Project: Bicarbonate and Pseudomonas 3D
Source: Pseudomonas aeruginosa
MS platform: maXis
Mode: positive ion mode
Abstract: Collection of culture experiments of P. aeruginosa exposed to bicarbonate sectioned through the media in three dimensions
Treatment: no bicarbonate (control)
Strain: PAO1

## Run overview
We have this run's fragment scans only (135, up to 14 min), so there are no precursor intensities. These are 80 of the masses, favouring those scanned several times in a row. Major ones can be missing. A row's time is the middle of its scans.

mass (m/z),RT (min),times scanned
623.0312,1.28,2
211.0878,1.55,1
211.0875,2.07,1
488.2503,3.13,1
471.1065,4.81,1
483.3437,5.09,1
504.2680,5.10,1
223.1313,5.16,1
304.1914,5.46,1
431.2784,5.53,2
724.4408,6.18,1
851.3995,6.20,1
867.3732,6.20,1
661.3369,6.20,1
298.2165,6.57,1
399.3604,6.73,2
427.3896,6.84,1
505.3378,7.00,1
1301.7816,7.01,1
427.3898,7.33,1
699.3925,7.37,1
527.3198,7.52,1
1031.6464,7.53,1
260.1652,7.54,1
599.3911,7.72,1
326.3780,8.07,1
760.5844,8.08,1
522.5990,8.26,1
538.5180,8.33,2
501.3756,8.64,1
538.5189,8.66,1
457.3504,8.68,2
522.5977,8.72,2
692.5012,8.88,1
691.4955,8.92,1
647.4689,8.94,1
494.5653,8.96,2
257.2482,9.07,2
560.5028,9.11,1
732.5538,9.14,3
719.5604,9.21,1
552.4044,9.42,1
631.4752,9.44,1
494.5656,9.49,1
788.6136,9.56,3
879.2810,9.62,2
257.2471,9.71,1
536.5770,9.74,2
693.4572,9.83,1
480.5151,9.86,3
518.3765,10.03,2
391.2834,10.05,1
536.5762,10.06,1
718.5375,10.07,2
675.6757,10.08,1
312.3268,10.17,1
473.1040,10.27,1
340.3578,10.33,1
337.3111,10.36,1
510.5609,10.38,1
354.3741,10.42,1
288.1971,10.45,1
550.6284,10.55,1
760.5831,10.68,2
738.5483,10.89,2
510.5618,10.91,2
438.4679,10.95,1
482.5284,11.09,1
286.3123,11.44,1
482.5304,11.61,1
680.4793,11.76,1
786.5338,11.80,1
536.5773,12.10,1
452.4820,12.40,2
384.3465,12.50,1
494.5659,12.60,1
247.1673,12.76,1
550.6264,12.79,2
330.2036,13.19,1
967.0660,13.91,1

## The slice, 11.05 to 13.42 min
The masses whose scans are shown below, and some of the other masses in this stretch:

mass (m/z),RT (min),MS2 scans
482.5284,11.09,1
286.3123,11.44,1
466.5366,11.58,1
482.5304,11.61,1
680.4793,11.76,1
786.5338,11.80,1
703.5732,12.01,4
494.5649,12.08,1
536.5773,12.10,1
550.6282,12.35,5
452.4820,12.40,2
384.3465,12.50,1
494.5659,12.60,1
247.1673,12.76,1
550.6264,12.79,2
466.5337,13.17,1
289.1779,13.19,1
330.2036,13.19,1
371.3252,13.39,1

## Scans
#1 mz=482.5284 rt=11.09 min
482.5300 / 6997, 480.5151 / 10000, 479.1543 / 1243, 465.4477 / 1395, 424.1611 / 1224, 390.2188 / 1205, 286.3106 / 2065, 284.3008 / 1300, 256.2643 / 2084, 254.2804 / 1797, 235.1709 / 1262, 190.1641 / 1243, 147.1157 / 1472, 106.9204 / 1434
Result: Formula candidates: C32H68NO+, score 0.66. If right, neutral C32H67NO, [M+H]+.

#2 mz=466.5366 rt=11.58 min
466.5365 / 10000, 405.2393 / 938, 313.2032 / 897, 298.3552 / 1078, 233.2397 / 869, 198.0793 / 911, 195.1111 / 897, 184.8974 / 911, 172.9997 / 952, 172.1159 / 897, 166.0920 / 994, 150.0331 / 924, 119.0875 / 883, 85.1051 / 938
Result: Ion formula probably C32H68N+. A better scan would help confirm this.

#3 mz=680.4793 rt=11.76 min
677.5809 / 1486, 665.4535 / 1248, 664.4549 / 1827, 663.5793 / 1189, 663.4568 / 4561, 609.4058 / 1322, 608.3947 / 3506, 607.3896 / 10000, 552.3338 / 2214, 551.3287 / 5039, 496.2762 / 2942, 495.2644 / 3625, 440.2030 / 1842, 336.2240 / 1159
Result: Likely Tris(2,4-di-tert-butylphenyl)phosphate, CC(C)(C)c1ccc(OP(=O)(Oc2ccc(C(C)(C)C)cc2C(C)(C)C)Oc2ccc(C(C)(C)C)cc2C(C)(C)C)c(C(C)(C)C)c1 (C42H63O4P, [M+NH4]+).
Structure candidates for C42H63O4P [M+NH4]+, most likely first: Tris(2,4-di-tert-butylphenyl)phosphate, CC(C)(C)c1ccc(OP(=O)(Oc2ccc(C(C)(C)C)cc2C(C)(C)C)Oc2ccc(C(C)(C)C)cc2C(C)(C)C)c(C(C)(C)C)c1: 79%; none of these: 21%

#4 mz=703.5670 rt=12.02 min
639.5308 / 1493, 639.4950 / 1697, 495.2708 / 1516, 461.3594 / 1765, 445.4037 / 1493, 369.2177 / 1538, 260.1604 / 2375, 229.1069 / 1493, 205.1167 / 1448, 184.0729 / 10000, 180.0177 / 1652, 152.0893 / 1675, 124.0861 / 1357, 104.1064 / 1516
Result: Small ions: 104.1064 C5H14NO+. Commonly read as 104.1064 (choline), though other structures fit.

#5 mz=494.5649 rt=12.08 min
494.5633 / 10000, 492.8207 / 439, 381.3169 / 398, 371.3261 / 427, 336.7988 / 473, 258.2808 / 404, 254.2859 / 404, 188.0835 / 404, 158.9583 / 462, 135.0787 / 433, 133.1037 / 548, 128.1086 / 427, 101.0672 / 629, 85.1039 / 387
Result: Ion formula probably C34H72N+. A better scan would help confirm this.

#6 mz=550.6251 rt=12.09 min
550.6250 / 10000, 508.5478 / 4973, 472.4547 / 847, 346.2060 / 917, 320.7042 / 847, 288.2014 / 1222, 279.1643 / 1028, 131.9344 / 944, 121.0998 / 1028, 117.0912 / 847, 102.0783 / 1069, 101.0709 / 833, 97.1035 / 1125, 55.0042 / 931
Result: Ion formula probably C38H80N+. A better scan would help confirm this.

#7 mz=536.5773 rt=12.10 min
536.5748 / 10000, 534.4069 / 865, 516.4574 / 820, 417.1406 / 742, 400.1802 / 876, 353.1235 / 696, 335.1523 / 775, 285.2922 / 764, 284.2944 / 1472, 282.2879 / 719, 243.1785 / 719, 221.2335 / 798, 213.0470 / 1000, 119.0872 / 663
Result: Ion formula probably C36H74NO+.

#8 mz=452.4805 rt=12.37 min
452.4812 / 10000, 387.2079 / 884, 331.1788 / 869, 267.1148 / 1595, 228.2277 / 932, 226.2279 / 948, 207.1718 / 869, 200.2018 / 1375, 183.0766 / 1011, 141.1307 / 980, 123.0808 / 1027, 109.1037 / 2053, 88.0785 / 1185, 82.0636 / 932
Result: Ion formula probably C30H62NO+. A better scan would help confirm this.

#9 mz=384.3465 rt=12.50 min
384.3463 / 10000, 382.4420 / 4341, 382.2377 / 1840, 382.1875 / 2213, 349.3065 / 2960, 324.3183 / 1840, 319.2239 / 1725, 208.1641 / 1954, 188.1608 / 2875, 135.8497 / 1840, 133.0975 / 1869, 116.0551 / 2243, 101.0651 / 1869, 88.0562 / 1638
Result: Ion formula probably C23H46NO3+.

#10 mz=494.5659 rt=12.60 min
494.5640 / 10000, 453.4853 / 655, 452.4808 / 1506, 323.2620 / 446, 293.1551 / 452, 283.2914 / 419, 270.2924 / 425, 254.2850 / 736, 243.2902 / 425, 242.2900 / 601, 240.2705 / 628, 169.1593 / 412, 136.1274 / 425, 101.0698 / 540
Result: Ion formula probably C34H72N+.

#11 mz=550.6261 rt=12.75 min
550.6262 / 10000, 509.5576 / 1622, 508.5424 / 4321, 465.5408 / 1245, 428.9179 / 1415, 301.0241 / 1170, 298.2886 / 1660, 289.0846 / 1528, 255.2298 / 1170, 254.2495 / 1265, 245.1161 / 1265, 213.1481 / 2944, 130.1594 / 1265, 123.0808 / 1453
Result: Ion formula probably C38H80N+. A better scan would help confirm this. Some main peaks are unassigned, so the spectrum may be mixed.

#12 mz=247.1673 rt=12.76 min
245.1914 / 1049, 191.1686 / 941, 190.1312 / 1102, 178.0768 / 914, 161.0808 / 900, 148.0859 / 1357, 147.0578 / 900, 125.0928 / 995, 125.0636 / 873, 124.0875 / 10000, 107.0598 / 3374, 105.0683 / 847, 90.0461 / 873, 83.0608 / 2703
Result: Ion formula probably C12H19N6+. This spectrum alone may not be enough to confirm it.

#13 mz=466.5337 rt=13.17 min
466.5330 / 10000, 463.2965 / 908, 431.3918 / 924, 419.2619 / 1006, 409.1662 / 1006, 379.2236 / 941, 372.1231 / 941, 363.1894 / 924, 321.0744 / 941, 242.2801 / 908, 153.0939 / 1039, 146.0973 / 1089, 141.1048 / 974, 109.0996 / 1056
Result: Ion formula probably C32H68N+.

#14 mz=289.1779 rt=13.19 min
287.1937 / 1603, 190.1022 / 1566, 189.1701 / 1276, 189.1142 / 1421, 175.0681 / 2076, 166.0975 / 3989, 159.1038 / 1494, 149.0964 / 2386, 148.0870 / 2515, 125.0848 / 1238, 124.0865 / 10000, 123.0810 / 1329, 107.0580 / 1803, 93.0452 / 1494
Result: Small ions: 123.0810 C8H11O+.

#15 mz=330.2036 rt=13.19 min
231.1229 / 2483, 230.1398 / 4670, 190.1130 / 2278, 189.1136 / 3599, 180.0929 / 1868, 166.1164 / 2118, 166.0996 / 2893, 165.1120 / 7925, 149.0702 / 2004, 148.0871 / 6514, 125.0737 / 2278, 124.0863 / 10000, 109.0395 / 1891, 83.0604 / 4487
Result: Small ions: 83.0604 C4H7N2+.

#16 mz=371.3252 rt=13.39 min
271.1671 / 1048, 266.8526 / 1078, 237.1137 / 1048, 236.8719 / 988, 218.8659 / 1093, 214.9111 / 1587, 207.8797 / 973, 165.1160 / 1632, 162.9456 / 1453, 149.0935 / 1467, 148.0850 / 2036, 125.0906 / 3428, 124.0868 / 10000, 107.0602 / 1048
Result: Ion formula probably C21H43N2O3+. A better scan would help confirm this.

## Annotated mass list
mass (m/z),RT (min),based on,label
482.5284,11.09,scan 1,unassigned
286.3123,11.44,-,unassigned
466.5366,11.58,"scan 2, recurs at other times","tentatively C32H68N+ (perhaps background, or a peak's tail)"
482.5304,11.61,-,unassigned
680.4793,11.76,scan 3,"likely Tris(2,4-di-tert-butylphenyl)phosphate, C42H63O4P [M+NH4]+, usually a lab contaminant"
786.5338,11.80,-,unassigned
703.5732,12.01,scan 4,unassigned
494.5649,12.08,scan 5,tentatively C34H72N+
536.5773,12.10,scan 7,tentatively C36H74NO+
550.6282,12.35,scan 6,tentatively C38H80N+
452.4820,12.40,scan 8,tentatively C30H62NO+
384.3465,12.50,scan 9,tentatively C23H46NO3+
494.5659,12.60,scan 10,tentatively C34H72N+
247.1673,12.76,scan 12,tentatively C12H19N6+
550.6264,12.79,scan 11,tentatively C38H80N+ (the spectrum may be mixed)
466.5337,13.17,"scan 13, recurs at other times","tentatively C32H68N+ (perhaps background, or a peak's tail)"
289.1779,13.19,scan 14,unassigned
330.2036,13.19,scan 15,unassigned
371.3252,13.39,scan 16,tentatively C21H43N2O3+